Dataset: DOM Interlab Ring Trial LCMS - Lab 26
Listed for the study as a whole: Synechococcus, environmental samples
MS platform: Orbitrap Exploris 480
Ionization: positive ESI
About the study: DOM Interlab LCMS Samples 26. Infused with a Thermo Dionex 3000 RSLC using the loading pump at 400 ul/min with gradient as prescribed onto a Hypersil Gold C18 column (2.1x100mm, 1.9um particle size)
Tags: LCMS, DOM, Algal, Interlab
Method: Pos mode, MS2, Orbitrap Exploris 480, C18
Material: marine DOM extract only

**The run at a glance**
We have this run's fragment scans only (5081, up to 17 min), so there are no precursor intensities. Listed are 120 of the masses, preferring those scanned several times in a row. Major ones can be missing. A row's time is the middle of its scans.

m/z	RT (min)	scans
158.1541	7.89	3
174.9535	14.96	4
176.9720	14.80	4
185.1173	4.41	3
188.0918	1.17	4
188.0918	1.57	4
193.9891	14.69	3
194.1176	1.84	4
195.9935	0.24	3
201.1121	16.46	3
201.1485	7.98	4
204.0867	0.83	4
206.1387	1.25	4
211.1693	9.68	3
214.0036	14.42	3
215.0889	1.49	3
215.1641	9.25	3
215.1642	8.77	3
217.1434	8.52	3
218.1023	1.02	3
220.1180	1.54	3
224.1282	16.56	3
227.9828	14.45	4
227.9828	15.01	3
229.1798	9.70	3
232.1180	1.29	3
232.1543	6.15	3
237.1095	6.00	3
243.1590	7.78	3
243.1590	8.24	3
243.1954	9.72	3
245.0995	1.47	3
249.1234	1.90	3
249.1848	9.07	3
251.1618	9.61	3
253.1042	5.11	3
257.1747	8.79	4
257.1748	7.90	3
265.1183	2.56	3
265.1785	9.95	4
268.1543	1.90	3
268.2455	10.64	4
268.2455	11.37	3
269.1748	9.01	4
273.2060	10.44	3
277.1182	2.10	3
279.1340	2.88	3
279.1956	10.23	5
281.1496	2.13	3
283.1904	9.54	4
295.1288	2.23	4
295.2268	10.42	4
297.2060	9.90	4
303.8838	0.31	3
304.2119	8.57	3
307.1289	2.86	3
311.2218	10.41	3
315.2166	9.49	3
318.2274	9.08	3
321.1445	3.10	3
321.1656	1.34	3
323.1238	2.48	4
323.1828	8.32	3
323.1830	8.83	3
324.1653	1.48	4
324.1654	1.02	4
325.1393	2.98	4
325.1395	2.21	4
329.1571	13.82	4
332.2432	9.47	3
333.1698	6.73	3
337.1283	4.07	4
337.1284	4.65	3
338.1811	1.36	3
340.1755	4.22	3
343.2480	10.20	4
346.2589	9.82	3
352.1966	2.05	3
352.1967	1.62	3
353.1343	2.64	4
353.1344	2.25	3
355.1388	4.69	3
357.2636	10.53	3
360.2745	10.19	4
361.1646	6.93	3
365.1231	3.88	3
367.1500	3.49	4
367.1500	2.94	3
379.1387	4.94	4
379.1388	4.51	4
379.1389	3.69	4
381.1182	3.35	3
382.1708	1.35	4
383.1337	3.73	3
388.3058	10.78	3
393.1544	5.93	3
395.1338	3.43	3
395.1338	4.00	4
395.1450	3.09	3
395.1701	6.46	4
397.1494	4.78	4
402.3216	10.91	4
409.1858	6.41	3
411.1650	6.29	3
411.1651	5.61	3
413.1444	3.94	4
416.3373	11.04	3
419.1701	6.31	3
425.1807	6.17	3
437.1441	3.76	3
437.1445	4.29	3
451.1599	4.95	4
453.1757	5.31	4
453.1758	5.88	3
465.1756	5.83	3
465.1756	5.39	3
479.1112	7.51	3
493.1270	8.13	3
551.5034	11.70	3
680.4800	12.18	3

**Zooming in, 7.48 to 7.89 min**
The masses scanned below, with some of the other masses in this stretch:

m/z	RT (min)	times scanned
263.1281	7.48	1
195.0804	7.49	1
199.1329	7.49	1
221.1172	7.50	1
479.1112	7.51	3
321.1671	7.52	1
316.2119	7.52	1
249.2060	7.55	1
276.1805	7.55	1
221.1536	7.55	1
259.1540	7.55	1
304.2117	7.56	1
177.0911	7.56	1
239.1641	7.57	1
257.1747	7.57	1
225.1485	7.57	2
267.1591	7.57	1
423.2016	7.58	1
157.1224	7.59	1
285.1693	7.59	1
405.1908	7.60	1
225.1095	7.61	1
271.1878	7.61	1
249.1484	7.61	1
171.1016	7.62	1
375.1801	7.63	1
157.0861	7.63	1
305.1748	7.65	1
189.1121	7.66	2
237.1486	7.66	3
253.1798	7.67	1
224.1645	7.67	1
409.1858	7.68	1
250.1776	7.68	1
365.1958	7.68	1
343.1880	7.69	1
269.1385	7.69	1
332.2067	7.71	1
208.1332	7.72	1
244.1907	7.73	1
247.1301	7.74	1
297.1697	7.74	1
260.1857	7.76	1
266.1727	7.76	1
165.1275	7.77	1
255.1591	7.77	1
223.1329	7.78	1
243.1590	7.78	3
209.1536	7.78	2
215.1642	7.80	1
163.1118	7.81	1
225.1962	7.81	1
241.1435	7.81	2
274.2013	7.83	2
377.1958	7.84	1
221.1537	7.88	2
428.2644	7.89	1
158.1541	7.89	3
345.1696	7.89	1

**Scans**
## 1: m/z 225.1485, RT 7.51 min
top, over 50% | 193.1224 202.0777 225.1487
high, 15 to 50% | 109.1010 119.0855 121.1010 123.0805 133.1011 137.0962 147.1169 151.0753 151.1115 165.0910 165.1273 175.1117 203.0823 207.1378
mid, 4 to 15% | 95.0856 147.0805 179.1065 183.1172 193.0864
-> Likely formula C13H20O3 ([M+H]+, ion C13H21O3+). (p = 0.71).
Annotated peaks:
95.0856 C7H11+
109.1010 C8H13+
119.0855 C9H11+
121.1010 C9H13+
133.1011 C10H13+ (loss of C3H8O3)
137.0962 C9H13O+ (loss of C4H8O2)
147.0805 C10H11O+
147.1169 C11H15+ (loss of C2H6O3)
151.0753 C9H11O2+ (loss of C4H10O)
151.1115 C10H15O+ (loss of C3H6O2)
165.0910 C10H13O2+ (loss of C3H8O)
165.1273 C11H17O+ (loss of C2H4O2)
175.1117 C12H15O+
179.1065 C11H15O2+ (loss of C2H6O)
193.1224 C12H17O2+ (loss of CH4O)
207.1378 C13H19O2+ (loss of H2O)
225.1487 C13H21O3+ precursor

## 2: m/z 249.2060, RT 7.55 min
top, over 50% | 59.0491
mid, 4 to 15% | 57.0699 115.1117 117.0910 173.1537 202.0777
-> Best ion formula, uncertain: C13H29O4+. The call may need more than this one scan. (p = 0.61).
Annotated peaks:
57.0699 C4H9+
59.0491 C3H7O+
115.1117 C7H15O+
117.0910 C6H13O2+
173.1537 C10H21O2+ (loss of C3H8O2)

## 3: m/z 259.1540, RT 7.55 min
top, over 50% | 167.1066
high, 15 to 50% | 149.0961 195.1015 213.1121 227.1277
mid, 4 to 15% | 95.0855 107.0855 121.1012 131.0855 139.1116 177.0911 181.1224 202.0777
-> Tentatively dimethyl 4-oxoundecanedioate, COC(=O)CCCCCCC(=O)CCC(=O)OC or a related isomer (C13H22O5, [M+H]+). (p = 0.51).
Chance of each structure for C13H22O5 [M+H]+:
dimethyl 4-oxoundecanedioate, COC(=O)CCCCCCC(=O)CCC(=O)OC, p=14%
other, p=86%
Annotated peaks:
95.0855 C7H11+
107.0855 C8H11+
121.1012 C9H13+
131.0855 C10H11+
139.1116 C9H15O+
149.0961 C10H13O+
167.1066 C10H15O2+ (loss of C3H8O3)
177.0911 C11H13O2+
181.1224 C11H17O2+ (loss of C2H6O3)
195.1015 C11H15O3+
213.1121 C11H17O4+ (loss of C2H6O)
227.1277 C12H19O4+ (loss of CH4O)

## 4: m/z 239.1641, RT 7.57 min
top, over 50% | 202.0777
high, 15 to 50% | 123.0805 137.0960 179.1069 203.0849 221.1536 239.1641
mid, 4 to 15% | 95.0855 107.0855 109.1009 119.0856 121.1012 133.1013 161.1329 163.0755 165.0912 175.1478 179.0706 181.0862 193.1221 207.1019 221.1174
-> Likely formula C14H22O3 ([M+H]+, ion C14H23O3+). (p = 0.93).
Annotated peaks:
95.0855 C7H11+
107.0855 C8H11+
109.1009 C8H13+
119.0856 C9H11+
121.1012 C9H13+
133.1013 C10H13+
137.0960 C9H13O+
161.1329 C12H17+ (loss of C2H6O3)
165.0912 C10H13O2+ (loss of C4H10O)
175.1478 C13H19+ (loss of CH2O2 + H2O)
179.1069 C11H15O2+ (loss of C3H8O)
181.0862 C10H13O3+ (loss of C4H10)
193.1221 C12H17O2+ (loss of C2H6O)
221.1536 C14H21O2+ (loss of H2O)
239.1641 C14H23O3+ precursor

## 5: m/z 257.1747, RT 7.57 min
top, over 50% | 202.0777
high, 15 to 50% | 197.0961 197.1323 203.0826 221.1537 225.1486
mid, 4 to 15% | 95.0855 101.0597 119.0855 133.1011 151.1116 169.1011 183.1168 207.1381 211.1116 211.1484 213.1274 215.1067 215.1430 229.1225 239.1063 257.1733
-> Composition C14H25O4+; not identified further. This scan alone may not settle the call.

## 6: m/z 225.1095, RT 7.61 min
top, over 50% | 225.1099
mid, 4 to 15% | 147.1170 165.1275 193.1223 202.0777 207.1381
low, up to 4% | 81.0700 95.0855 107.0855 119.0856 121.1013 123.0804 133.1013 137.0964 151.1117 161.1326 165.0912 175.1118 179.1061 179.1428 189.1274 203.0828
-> Likely formula C10H18O4 ([M+Na]+, ion C10H18NaO4+).

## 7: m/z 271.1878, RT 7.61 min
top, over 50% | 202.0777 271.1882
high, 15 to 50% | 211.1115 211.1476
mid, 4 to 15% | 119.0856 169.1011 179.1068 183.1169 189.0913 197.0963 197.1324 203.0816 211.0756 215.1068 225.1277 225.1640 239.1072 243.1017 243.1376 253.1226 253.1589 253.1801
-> Composition C13H28NaO4+; not identified further. This ion alone may not settle the call.

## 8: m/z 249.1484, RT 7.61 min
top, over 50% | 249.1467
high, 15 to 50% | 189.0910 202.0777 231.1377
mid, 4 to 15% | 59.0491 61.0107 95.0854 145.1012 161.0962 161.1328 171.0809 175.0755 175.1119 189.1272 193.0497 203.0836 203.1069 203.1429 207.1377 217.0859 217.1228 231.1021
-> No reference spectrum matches. No formula scored well. Precursor loses H2O to 231.1377, C2H2O to 207.1377, CH2O2 to 203.1429, C2H4O2 to 189.1272. By mass alone: 161.1328 C12H17+, 145.1012 C11H13+, 95.0854 C7H11+, 59.0491 C3H7O+.

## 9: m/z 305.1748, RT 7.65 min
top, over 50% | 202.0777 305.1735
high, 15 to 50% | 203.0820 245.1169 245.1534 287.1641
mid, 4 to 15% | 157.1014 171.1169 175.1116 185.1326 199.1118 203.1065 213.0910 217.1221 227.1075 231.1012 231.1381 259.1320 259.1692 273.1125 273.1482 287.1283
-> Composition C18H25O4+; not identified further. (p = 1.00).
Annotated peaks:
157.1014 C12H13+
171.1169 C13H15+
175.1116 C12H15O+
185.1326 C14H17+
199.1118 C14H15O+
203.1065 C13H15O2+
217.1221 C14H17O2+ (loss of C4H8O2)
227.1075 C15H15O2+
231.1012 C14H15O3+ (loss of C4H10O)
231.1381 C15H19O2+ (loss of C3H6O2)
245.1169 C15H17O3+ (loss of C3H8O)
245.1534 C16H21O2+ (loss of C2H4O2)
259.1320 C16H19O3+ (loss of C2H6O)
259.1692 C17H23O2+ (loss of CH2O2)
273.1482 C17H21O3+ (loss of CH4O)
287.1641 C18H23O3+ (loss of H2O)
305.1735 C18H25O4+ precursor

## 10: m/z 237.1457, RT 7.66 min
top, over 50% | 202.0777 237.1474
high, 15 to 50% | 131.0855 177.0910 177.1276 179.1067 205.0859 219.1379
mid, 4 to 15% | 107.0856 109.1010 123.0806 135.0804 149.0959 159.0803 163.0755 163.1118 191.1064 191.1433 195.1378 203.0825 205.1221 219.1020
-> Best ion formula, uncertain: C14H21O3+. (p = 0.79).
Annotated peaks:
107.0856 C8H11+
109.1010 C8H13+
131.0855 C10H11+
135.0804 C9H11O+
149.0959 C10H13O+ (loss of C4H8O2)
159.0803 C11H11O+
163.0755 C10H11O2+ (loss of C4H10O)
163.1118 C11H15O+ (loss of C3H6O2)
177.0910 C11H13O2+ (loss of C3H8O)
177.1276 C12H17O+ (loss of C2H4O2)
179.1067 C11H15O2+ (loss of C3H6O)
191.1064 C12H15O2+ (loss of C2H6O)
191.1433 C13H19O+ (loss of CH2O2)
195.1378 C12H19O2+ (loss of C2H2O)
205.1221 C13H17O2+ (loss of CH4O)
219.1379 C14H19O2+ (loss of H2O)
237.1474 C14H21O3+ precursor

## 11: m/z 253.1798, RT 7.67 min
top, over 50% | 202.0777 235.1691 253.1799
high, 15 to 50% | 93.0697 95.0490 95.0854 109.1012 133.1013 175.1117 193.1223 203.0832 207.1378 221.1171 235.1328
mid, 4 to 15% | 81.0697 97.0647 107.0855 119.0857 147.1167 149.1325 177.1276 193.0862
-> Likely formula C15H24O3 ([M+H]+, ion C15H25O3+). (p = 0.89).
Annotated peaks:
81.0697 C6H9+
93.0697 C7H9+
95.0490 C6H7O+
95.0854 C7H11+
97.0647 C6H9O+
107.0855 C8H11+
109.1012 C8H13+
119.0857 C9H11+
133.1013 C10H13+
147.1167 C11H15+
149.1325 C11H17+
175.1117 C12H15O+
177.1276 C12H17O+ (loss of C3H8O2)
193.1223 C12H17O2+ (loss of C3H8O)
207.1378 C13H19O2+ (loss of C2H6O)
235.1691 C15H23O2+ (loss of H2O)
253.1799 C15H25O3+ precursor

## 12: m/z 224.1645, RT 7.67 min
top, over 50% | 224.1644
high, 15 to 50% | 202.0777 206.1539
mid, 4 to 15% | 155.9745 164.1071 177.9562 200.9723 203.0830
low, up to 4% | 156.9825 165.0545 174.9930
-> Likely formula C13H21NO2 ([M+H]+, ion C13H22NO2+).

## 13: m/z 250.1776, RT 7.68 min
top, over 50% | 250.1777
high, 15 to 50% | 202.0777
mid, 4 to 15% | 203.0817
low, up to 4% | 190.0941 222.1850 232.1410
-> Composition C13H25NNaO2+; not identified further. This ion alone may not settle the call.

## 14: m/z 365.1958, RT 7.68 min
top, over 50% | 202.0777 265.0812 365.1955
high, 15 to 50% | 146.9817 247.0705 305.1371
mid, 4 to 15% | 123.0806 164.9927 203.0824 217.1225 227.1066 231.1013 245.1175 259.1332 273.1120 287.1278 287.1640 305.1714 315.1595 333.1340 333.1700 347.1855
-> Best ion formula, uncertain: C20H29O6+.

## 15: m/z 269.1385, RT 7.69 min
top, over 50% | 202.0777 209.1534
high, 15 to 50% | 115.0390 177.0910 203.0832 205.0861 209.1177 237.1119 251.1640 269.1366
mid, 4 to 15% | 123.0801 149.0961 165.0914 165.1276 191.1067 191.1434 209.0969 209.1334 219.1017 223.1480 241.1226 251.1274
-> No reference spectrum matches. No formula scored well. Precursor loses CH4O to 237.1119, C2H4O2 to 209.1177. By mass alone: 165.1276 C11H17O+, 165.0914 C10H13O2+, 149.0961 C10H13O+, 115.0390 C5H7O3+.

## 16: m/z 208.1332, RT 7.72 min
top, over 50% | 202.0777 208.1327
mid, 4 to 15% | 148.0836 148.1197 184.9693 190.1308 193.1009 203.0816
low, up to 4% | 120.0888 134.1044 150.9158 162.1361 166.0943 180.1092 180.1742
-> Best ion formula, uncertain: C12H18NO2+. This ion alone may not settle the call.

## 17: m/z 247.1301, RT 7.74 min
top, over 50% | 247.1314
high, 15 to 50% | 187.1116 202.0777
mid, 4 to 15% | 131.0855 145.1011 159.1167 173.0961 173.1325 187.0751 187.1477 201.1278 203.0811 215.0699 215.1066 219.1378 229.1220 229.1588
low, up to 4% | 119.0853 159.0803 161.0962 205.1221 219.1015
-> Composition C13H20NaO3+; not identified further. This ion alone may not settle the call.

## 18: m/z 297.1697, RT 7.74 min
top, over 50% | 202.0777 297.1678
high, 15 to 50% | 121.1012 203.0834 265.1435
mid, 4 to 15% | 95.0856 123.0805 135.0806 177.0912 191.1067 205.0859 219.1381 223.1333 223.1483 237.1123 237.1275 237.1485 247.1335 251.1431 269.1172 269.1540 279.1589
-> Best ion formula, uncertain: C16H25O5+. This scan alone may not settle the call.

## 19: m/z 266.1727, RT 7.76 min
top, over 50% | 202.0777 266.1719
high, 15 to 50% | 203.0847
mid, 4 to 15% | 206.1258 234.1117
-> Composition C13H25NNaO3+; not identified further. This ion alone may not settle the call.

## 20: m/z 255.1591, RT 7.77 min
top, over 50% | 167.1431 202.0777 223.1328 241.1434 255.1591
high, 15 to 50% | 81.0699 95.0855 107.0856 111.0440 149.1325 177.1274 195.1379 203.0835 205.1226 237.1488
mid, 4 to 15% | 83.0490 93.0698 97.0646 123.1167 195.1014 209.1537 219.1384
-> Likely formula C14H22O4 ([M+H]+, ion C14H23O4+). (p = 0.88).
Annotated peaks:
81.0699 C6H9+
83.0490 C5H7O+
93.0698 C7H9+
95.0855 C7H11+
97.0646 C6H9O+
107.0856 C8H11+
111.0440 C6H7O2+
123.1167 C9H15+
149.1325 C11H17+
167.1431 C11H19O+ (loss of C3H4O3)
177.1274 C12H17O+ (loss of C2H6O3)
195.1014 C11H15O3+ (loss of C3H8O)
195.1379 C12H19O2+ (loss of C2H4O2)
205.1226 C13H17O2+
209.1537 C13H21O2+ (loss of CH2O2)
219.1384 C14H19O2+ (loss of 2 H2O)
223.1328 C13H19O3+ (loss of CH4O)
237.1488 C14H21O3+ (loss of H2O)
241.1434 C13H21O4+ (loss of CH2)
255.1591 C14H23O4+ precursor

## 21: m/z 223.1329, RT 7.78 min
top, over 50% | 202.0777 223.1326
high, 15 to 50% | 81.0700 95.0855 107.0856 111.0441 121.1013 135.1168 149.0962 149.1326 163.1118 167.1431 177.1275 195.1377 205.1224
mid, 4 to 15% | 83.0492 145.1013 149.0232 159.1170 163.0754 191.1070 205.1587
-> Composition C13H19O3+; not identified further. (p = 1.00).
Annotated peaks:
81.0700 C6H9+
83.0492 C5H7O+
95.0855 C7H11+
107.0856 C8H11+
111.0441 C6H7O2+
121.1013 C9H13+
135.1168 C10H15+ (loss of C3H4O3)
145.1013 C11H13+ (loss of C2H6O3)
149.0962 C10H13O+ (loss of C3H6O2)
149.1326 C11H17+ (loss of C2H2O3)
159.1170 C12H15+ (loss of CH2O2 + H2O)
163.0754 C10H11O2+ (loss of C3H8O)
163.1118 C11H15O+ (loss of C2H4O2)
167.1431 C11H19O+ (loss of C2O2)
177.1275 C12H17O+ (loss of CH2O2)
191.1070 C12H15O2+ (loss of CH4O)
195.1377 C12H19O2+ (loss of CO)
205.1224 C13H17O2+ (loss of H2O)
223.1326 C13H19O3+ precursor

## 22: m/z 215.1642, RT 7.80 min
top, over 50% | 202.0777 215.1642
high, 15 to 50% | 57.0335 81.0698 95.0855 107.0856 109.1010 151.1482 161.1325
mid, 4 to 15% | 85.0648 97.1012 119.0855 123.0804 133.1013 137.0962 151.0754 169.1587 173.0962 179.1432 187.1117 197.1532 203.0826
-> Likely formula C12H22O3 ([M+H]+, ion C12H23O3+). (p = 0.93).
Annotated peaks:
57.0335 C3H5O+
81.0698 C6H9+
85.0648 C5H9O+
95.0855 C7H11+
97.1012 C7H13+
107.0856 C8H11+
109.1010 C8H13+
119.0855 C9H11+
133.1013 C10H13+
137.0962 C9H13O+
151.1482 C11H19+ (loss of CH2O2 + H2O)
161.1325 C12H17+ (loss of 3 H2O)
169.1587 C11H21O+ (loss of CH2O2)
179.1432 C12H19O+ (loss of 2 H2O)
197.1532 C12H21O2+ (loss of H2O)
215.1642 C12H23O3+ precursor

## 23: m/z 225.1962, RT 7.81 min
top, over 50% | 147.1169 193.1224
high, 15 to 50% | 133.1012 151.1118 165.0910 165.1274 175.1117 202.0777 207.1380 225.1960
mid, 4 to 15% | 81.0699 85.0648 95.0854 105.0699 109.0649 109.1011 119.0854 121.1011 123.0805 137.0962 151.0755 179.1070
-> Best ion formula, uncertain: C13H25N2O+. This ion alone may not settle the call.

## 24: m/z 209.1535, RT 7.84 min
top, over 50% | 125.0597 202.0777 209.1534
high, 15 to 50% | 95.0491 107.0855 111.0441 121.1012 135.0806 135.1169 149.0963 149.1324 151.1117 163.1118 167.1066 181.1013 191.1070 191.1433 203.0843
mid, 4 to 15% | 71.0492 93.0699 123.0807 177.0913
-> Composition C13H21O2+; not identified further. (p = 1.00).
Annotated peaks:
71.0492 C4H7O+
93.0699 C7H9+
95.0491 C6H7O+
107.0855 C8H11+
111.0441 C6H7O2+ (loss of C7H14)
121.1012 C9H13+ (loss of C4H8O2)
125.0597 C7H9O2+ (loss of C6H12)
135.0806 C9H11O+ (loss of C4H10O)
135.1169 C10H15+ (loss of C3H6O2)
149.0963 C10H13O+ (loss of C3H8O)
149.1324 C11H17+ (loss of C2H4O2)
151.1117 C10H15O+ (loss of C3H6O)
163.1118 C11H15O+ (loss of C2H6O)
167.1066 C10H15O2+ (loss of C3H6)
191.1433 C13H19O+ (loss of H2O)
209.1534 C13H21O2+ precursor

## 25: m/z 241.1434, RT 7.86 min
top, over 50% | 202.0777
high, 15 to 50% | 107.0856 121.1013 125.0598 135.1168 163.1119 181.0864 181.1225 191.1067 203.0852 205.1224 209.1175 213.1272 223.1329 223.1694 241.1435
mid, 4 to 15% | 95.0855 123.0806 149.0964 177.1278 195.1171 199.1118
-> Likely formula C13H20O4 ([M+H]+, ion C13H21O4+). (p = 0.89).
Annotated peaks:
95.0855 C7H11+
107.0856 C8H11+
121.1013 C9H13+
125.0598 C7H9O2+
135.1168 C10H15+
149.0964 C10H13O+ (loss of C3H8O3)
163.1119 C11H15O+ (loss of C2H6O3)
177.1278 C12H17O+ (loss of CH2O2 + H2O)
181.0864 C10H13O3+ (loss of C3H8O)
181.1225 C11H17O2+ (loss of C2H4O2)
191.1067 C12H15O2+
205.1224 C13H17O2+ (loss of 2 H2O)
209.1175 C12H17O3+ (loss of CH4O)
223.1329 C13H19O3+ (loss of H2O)
241.1435 C13H21O4+ precursor

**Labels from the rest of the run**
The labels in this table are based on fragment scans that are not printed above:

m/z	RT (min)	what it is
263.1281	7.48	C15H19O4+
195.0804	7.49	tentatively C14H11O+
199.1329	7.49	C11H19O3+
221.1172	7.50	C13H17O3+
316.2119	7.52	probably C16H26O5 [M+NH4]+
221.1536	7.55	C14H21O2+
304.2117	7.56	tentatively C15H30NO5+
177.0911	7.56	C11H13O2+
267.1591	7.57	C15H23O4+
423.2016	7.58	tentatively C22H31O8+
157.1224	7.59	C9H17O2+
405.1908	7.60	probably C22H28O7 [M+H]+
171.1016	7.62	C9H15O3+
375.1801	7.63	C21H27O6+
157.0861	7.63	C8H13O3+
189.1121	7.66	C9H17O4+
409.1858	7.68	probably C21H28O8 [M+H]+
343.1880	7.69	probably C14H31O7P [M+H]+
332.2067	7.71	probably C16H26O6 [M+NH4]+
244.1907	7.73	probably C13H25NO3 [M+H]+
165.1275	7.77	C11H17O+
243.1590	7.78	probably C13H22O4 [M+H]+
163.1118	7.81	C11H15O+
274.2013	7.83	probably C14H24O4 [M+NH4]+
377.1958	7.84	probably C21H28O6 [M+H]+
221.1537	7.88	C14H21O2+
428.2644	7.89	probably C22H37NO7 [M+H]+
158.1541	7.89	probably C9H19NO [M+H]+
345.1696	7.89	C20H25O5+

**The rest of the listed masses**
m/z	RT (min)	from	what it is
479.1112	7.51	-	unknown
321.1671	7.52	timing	probably [M+Na]+ of the molecule that gives 316.2119 (C16H26O5)
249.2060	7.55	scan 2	tentatively C13H29O4+
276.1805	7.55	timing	probably [M+NH4]+ of the molecule that gives 259.1540 (tentatively dimethyl 4-oxoundecanedioate or an isomer)
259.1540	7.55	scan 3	tentatively dimethyl 4-oxoundecanedioate or an isomer, C13H22O5 [M+H]+
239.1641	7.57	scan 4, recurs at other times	probably C14H22O3 [M+H]+ (perhaps background, or a peak's tail)
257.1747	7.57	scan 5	probably C14H25O4+
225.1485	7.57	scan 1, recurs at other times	probably C13H20O3 [M+H]+ (perhaps background, or a peak's tail)
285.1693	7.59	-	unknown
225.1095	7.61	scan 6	probably C10H18O4 [M+Na]+
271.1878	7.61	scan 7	probably C13H28NaO4+
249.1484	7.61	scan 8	unknown
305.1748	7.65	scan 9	C18H25O4+
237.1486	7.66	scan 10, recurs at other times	tentatively C14H21O3+ (perhaps background, or a peak's tail)
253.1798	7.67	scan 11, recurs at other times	probably C15H24O3 [M+H]+ (perhaps background, or a peak's tail)
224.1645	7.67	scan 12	probably C13H21NO2 [M+H]+
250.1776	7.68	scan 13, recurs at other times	probably C13H25NNaO2+ (perhaps background, or a peak's tail)
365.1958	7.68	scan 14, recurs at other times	tentatively C20H29O6+ (perhaps background, or a peak's tail)
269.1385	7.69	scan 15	unknown
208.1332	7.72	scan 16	tentatively C12H18NO2+
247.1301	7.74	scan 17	probably C13H20NaO3+
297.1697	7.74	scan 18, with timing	probably [M+H-H2O]+ of the molecule that gives 332.2067 (C16H26O6)
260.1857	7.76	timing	probably [M+NH4]+ of the molecule that gives 243.1590 (C13H22O4)
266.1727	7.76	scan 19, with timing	probably [M+Na]+ of the molecule that gives 244.1907 (C13H25NO3)
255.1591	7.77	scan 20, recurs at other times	probably C14H22O4 [M+H]+ (perhaps background, or a peak's tail)
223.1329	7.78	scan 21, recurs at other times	C13H19O3+ (perhaps background, or a peak's tail)
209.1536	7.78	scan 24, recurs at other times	C13H21O2+ (perhaps background, or a peak's tail)
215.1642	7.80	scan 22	probably C12H22O3 [M+H]+
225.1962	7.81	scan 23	tentatively C13H25N2O+
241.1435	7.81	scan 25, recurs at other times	probably C13H20O4 [M+H]+ (perhaps background, or a peak's tail)

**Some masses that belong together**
- At 7.52 min, 2 masses probably come from one molecule, C16H26O5: 316.2119 [M+NH4]+ and 321.1671 [M+Na]+.
- At 7.55 min, 2 masses probably come from one molecule, tentatively dimethyl 4-oxoundecanedioate or an isomer (C13H22O5): 259.1540 [M+H]+ and 276.1805 [M+NH4]+.
- At 7.71 min, 2 masses probably come from one molecule, C16H26O6: 332.2067 [M+NH4]+ and 297.1697 [M+H-H2O]+.
- At 7.73 min, 2 masses probably come from one molecule, C13H25NO3: 244.1907 [M+H]+ and 266.1727 [M+Na]+.
- At 7.78 min, 2 masses probably come from one molecule, C13H22O4: 243.1590 [M+H]+ and 260.1857 [M+NH4]+.